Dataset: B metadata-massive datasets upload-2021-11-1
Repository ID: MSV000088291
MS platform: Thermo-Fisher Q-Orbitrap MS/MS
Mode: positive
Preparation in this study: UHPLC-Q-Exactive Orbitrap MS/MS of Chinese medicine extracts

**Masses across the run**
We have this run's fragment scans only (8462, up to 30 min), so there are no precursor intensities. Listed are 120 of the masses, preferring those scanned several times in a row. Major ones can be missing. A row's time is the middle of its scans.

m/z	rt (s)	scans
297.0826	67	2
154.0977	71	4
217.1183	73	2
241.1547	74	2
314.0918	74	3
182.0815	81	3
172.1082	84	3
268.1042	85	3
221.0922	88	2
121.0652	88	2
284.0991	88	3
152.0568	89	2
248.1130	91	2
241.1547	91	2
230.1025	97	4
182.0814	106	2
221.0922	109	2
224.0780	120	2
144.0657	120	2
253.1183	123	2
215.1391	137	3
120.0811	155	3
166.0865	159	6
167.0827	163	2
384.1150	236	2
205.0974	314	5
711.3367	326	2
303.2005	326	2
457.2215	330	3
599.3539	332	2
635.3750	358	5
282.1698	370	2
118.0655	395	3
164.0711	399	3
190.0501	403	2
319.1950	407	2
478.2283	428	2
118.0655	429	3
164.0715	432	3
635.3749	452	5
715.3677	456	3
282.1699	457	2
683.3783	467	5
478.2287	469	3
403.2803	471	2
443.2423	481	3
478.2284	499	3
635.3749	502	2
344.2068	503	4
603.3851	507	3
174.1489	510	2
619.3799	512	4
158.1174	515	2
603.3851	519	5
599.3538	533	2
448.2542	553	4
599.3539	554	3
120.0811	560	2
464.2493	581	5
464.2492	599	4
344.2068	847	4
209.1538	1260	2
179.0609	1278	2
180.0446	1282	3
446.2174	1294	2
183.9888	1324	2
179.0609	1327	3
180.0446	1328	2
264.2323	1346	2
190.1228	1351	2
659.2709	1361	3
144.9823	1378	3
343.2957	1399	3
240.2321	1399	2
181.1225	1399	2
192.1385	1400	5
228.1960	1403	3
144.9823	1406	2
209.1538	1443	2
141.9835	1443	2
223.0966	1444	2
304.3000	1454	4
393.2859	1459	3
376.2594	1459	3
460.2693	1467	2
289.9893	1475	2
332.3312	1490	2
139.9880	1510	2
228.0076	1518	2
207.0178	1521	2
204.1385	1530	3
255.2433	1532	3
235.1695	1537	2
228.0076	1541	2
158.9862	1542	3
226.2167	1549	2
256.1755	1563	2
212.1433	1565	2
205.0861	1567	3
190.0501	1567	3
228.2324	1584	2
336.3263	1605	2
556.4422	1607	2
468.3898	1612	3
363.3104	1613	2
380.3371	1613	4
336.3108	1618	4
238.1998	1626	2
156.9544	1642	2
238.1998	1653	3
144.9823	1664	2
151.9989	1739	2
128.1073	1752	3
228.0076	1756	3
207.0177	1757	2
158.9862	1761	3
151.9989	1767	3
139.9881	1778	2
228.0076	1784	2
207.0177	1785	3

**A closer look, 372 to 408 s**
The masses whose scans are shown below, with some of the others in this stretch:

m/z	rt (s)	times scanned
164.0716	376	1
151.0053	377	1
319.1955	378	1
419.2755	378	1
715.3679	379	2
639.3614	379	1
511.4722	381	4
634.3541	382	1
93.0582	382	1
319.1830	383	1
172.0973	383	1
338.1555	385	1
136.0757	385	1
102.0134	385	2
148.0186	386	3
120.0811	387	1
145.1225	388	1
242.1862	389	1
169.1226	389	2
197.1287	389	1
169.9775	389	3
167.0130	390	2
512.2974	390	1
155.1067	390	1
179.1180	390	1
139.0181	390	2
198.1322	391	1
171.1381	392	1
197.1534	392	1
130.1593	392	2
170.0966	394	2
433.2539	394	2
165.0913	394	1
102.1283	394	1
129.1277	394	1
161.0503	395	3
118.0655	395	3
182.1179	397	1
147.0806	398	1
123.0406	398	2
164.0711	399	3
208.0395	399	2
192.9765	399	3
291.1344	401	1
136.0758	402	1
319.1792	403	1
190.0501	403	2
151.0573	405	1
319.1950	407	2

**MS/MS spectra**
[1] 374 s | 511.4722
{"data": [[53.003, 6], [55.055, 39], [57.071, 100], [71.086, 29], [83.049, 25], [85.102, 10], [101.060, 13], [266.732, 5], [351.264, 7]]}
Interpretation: Tentative composition C32H63O4+.
Peak formulas, by exact mass: 53.003: C3HO+; 55.055: C4H7+; 57.071: C4H9+; 71.086: C5H11+; 83.049: C5H7O+; 85.102: C6H13+; 101.060: C5H9O2+

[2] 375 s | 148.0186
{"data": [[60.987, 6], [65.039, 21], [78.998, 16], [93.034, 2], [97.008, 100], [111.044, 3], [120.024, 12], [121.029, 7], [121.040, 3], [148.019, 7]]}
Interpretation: The ion is C11H2N+. May be an in-source fragment.

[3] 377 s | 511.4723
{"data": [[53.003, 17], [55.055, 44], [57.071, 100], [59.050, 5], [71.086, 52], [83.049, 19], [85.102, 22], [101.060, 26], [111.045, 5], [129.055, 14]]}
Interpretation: Tentative composition C32H63O4+.
Peak formulas, by exact mass: 53.003: C3HO+; 55.055: C4H7+; 57.071: C4H9+; 59.050: C3H7O+; 71.086: C5H11+; 83.049: C5H7O+; 85.102: C6H13+; 101.060: C5H9O2+; 111.045: C6H7O2+; 129.055: C6H9O3+

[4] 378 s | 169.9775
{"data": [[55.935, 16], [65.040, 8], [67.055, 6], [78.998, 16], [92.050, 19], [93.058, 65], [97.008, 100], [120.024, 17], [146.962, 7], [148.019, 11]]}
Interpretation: No confident match or formula.

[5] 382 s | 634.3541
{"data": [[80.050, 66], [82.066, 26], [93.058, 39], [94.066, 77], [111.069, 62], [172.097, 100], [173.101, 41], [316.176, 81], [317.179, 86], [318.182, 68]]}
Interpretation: Low-mass fragments fit 172.097 C8H14NO3+.

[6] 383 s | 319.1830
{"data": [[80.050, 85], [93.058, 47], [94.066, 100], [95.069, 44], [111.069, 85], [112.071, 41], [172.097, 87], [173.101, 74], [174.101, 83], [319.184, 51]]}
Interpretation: Unknown.

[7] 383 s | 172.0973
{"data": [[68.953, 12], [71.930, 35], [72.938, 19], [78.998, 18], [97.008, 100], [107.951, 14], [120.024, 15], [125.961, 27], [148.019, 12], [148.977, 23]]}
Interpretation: Unassigned.

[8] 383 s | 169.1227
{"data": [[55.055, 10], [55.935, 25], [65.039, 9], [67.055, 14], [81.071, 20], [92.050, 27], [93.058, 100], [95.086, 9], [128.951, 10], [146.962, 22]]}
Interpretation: Ion C10H17O2+, likely [M+H]+ of C10H16O2; structure open. Some main peaks are unassigned, so the spectrum may be mixed.

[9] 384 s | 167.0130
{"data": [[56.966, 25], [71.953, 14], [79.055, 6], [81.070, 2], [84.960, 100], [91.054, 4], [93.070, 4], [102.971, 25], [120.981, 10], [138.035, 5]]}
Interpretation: Probably not a sample metabolite as such: calcium adduct ion, CaC5H7N2O2+.

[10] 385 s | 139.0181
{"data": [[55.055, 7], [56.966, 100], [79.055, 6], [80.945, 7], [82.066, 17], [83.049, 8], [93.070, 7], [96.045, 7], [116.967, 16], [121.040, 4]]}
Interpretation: Low-mass fragments fit 55.055 C4H7+.

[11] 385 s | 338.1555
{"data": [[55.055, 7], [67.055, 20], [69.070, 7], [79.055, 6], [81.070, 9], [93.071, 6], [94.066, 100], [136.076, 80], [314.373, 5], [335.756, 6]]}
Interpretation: Formula candidates: C12H24N3O8+ 0.72. The first would be C12H23N3O8 as [M+H]+. Under C12H24N3O8+: fragment formulas: 136.076 C8H10NO+, 94.066 C6H8N+, 93.071 C7H9+, 81.070 C6H9+, 79.055 C6H7+, 69.070 C5H9+, 67.055 C5H7+, 55.055 C4H7+.

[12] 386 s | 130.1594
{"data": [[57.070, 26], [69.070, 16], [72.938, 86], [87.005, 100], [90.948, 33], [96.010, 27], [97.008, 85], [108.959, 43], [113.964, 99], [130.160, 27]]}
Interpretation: Tentative composition C8H20N+. The call may need more than this one scan. Some main peaks are unassigned, so the spectrum may be mixed.

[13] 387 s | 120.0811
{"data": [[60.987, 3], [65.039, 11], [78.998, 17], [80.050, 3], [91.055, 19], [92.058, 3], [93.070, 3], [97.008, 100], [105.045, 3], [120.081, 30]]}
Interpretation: Tentative composition C8H10N+. Some main peaks are unassigned, so the spectrum may be mixed.

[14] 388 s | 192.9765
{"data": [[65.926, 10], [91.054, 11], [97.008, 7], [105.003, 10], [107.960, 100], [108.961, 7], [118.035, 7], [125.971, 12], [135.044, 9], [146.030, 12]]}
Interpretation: Unknown.

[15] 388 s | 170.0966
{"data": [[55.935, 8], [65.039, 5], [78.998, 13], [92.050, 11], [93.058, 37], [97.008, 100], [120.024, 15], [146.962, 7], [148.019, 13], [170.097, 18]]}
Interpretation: The ion is C12H12N+.

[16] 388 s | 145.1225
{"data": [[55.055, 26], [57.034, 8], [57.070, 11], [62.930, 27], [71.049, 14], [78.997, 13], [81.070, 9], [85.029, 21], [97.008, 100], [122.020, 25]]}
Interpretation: Ion C8H17O2+, likely [M+H]+ of C8H16O2; structure open. Some main peaks are unassigned, so the spectrum may be mixed.

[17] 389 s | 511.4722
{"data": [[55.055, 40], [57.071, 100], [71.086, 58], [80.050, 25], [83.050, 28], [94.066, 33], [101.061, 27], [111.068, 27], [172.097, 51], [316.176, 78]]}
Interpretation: Tentative composition C32H63O4+. This scan alone may not settle the call.
Peak formulas, by exact mass: 55.055: C4H7+; 57.071: C4H9+; 71.086: C5H11+; 83.050: C5H7O+; 101.061: C5H9O2+

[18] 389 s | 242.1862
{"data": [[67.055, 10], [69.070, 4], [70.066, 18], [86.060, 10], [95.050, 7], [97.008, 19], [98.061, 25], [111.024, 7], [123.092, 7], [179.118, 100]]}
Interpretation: Tentative composition C12H24N3O2+.
Peak formulas, by exact mass: 67.055: C5H7+ (loss of C7H17N3O2); 69.070: C5H9+ (loss of C7H15N3O2); 70.066: C4H8N+ (loss of C8H16N2O2); 86.060: C4H8NO+ (loss of C8H16N2O); 95.050: C6H7O+ (loss of C6H17N3O); 98.061: C5H8NO+ (loss of C7H16N2O); 123.092: C7H11N2+ (loss of C5H13NO2); 179.118: C10H15N2O+

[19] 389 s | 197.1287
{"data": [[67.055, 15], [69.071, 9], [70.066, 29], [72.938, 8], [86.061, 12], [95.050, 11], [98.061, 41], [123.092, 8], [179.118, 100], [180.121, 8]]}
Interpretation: Ion C10H17N2O2+, likely [M+H]+ of C10H16N2O2; structure open.
Peak formulas, by exact mass: 67.055: C5H7+ (loss of C5H10N2O2); 69.071: C5H9+ (loss of C5H8N2O2); 70.066: C4H8N+ (loss of C6H9NO2); 86.061: C4H8NO+ (loss of C6H9NO); 95.050: C6H7O+ (loss of C4H10N2O); 98.061: C5H8NO+ (loss of C5H9NO); 123.092: C7H11N2+ (loss of C3H6O2); 179.118: C10H15N2O+ (loss of H2O)

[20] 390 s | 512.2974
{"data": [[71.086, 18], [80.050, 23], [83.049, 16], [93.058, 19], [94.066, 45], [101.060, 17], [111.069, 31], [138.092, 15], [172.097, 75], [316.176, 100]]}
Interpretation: Formula candidates: C23H47NO9P+ 0.10. Low-mass fragments fit 172.097 C8H14NO3+, 138.092 C8H12NO+, 101.060 C5H9O2+, 94.066 C6H8N+, 83.049 C5H7O+, 80.050 C5H6N+.

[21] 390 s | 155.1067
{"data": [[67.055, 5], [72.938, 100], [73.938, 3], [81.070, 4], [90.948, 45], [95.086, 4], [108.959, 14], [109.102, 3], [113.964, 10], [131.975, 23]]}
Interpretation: Ion C9H15O2+, likely [M+H]+ of C9H14O2; structure open. Some main peaks are unassigned, so the spectrum may be mixed.

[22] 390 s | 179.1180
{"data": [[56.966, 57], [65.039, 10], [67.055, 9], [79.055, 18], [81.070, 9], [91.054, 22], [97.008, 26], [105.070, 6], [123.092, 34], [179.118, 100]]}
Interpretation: Tentative composition C10H15N2O+.
Peak formulas, by exact mass: 65.039: C5H5+ (loss of C5H10N2O); 67.055: C5H7+ (loss of C5H8N2O); 79.055: C6H7+ (loss of C4H8N2O); 81.070: C6H9+ (loss of C4H6N2O); 91.054: C7H7+ (loss of C3H8N2O); 105.070: C8H9+ (loss of C2H6N2O); 123.092: C7H11N2+ (loss of C3H4O); 179.118: C10H15N2O+ (precursor)

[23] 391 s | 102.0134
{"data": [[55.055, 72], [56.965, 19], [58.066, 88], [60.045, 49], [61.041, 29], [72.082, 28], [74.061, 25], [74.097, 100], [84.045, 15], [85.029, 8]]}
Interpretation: Unassigned.

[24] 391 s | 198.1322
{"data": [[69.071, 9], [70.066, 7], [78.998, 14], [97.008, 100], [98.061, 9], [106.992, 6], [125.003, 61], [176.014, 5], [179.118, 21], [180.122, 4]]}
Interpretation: Tentative composition C10H17N2O2+. The selected precursor is its M+1 isotope peak.

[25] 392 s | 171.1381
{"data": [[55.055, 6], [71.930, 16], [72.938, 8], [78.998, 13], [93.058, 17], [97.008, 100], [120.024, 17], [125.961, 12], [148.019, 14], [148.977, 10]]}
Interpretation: Ion C10H19O2+, likely [M+H]+ of C10H18O2; structure open. Some main peaks are unassigned, so the spectrum may be mixed.

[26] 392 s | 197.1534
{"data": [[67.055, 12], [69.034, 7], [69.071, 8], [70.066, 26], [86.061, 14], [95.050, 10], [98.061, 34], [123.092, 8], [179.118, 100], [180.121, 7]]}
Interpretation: Low-mass fragments fit 123.092 C7H11N2+, 95.050 C6H7O+.

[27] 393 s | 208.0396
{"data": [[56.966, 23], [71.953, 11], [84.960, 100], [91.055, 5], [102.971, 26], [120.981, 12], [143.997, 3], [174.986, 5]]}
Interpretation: Reads as inorganic or metal-containing ion.

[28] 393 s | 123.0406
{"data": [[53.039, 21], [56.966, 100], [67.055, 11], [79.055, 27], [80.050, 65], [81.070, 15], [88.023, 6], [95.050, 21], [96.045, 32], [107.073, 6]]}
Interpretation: Low-mass fragments fit 67.055 C5H7+.

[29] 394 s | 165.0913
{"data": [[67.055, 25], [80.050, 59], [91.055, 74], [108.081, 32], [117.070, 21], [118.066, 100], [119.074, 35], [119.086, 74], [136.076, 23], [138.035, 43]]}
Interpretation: Precursor loses CH2O2 to 119.086. Low-mass fragments fit 136.076 C8H10NO+, 119.086 C9H11+, 118.066 C8H8N+, 117.070 C9H9+, 108.081 C7H10N+, 67.055 C5H7+. Commonly read as 136.076 (tyrosine immonium), though other structures fit.

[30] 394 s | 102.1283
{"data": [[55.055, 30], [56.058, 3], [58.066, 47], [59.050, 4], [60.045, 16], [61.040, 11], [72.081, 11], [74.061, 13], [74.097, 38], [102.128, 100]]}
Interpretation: Precursor loses C2H4 to 74.097. Low-mass fragments fit 72.081 C4H10N+.

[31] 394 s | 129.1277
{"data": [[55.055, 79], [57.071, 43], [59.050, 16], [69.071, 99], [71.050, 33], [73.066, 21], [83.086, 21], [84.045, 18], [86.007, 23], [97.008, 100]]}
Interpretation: Precursor loses C2H6O to 83.086, C4H8 to 73.066. Low-mass fragments fit 59.050 C3H7O+.

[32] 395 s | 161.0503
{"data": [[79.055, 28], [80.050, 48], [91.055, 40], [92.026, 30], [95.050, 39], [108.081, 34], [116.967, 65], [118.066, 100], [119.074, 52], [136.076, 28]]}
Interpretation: Unassigned.

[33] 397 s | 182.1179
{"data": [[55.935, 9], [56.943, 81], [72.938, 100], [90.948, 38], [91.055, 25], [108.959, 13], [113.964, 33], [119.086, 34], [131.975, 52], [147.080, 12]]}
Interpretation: Tentative composition C10H16NO2+. This ion alone may not settle the call. Some main peaks are unassigned, so the spectrum may be mixed.

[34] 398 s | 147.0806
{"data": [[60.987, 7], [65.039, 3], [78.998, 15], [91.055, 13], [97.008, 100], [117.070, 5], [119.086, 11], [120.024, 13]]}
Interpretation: The ion is C10H11O+. Some main peaks are unassigned, so the spectrum may be mixed.

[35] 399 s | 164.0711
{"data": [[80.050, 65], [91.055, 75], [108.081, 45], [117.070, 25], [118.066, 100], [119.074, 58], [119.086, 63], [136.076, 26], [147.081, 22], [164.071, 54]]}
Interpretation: The ion is C9H10NO2+.
Peak formulas, by exact mass: 80.050: C5H6N+ (loss of C4H4O2); 91.055: C7H7+ (loss of C2H3NO2); 108.081: C7H10N+ (loss of C2O2); 118.066: C8H8N+ (loss of CH2O2); 119.074: C8H9N+•; 136.076: C8H10NO+ (loss of CO); 164.071: C9H10NO2+ (precursor)

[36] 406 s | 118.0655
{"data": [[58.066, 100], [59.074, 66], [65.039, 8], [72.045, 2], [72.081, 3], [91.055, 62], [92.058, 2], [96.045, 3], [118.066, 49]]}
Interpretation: Tentative composition C8H8N+. May be an in-source fragment.

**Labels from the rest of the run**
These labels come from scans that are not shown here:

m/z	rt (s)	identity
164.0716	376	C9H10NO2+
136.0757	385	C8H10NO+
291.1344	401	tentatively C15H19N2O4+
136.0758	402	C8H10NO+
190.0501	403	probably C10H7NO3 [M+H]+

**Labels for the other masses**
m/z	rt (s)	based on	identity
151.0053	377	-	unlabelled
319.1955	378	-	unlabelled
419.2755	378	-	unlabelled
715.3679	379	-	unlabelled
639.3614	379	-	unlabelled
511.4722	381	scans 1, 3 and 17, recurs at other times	tentatively C32H63O4+ (perhaps background, or a peak's tail)
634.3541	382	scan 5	unlabelled
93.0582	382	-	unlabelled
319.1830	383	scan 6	unlabelled
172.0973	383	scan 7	unlabelled
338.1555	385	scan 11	unlabelled
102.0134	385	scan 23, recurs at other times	unlabelled (perhaps background, or a peak's tail)
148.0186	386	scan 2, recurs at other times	probably C11H2N+ (perhaps background, or a peak's tail)
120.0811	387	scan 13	tentatively C8H10N+ (the spectrum may be mixed)
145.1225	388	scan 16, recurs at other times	probably C8H16O2 [M+H]+ (the spectrum may be mixed) (perhaps background, or a peak's tail)
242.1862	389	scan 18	tentatively C12H24N3O2+
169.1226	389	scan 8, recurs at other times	probably C10H16O2 [M+H]+ (the spectrum may be mixed) (perhaps background, or a peak's tail)
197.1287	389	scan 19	probably C10H16N2O2 [M+H]+
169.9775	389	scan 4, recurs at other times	unlabelled (perhaps background, or a peak's tail)
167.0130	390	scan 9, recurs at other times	probably a calcium adduct ion (perhaps background, or a peak's tail)
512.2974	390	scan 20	unlabelled
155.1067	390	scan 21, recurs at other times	probably C9H14O2 [M+H]+ (the spectrum may be mixed) (perhaps background, or a peak's tail)
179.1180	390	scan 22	tentatively C10H15N2O+
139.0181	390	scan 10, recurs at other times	unlabelled (perhaps background, or a peak's tail)
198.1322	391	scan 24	perhaps an isotope peak of C10H17N2O2+
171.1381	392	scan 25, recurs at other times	probably C10H18O2 [M+H]+ (the spectrum may be mixed) (perhaps background, or a peak's tail)
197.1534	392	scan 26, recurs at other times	unlabelled (perhaps background, or a peak's tail)
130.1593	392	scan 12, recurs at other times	tentatively C8H20N+ (the spectrum may be mixed) (perhaps background, or a peak's tail)
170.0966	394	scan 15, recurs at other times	probably C12H12N+ (perhaps background, or a peak's tail)
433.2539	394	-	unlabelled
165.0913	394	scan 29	unlabelled
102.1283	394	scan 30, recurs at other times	unlabelled (perhaps background, or a peak's tail)
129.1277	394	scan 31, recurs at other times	unlabelled (perhaps background, or a peak's tail)
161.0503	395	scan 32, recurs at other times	unlabelled (perhaps background, or a peak's tail)
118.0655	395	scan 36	tentatively C8H8N+
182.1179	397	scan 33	tentatively C10H16NO2+ (the spectrum may be mixed)
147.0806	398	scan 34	probably C10H11O+ (the spectrum may be mixed)
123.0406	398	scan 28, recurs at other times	unlabelled (perhaps background, or a peak's tail)
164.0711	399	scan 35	C9H10NO2+
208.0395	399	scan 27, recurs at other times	probably an inorganic or metal-containing ion (perhaps background, or a peak's tail)
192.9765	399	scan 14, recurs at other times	unlabelled (perhaps background, or a peak's tail)
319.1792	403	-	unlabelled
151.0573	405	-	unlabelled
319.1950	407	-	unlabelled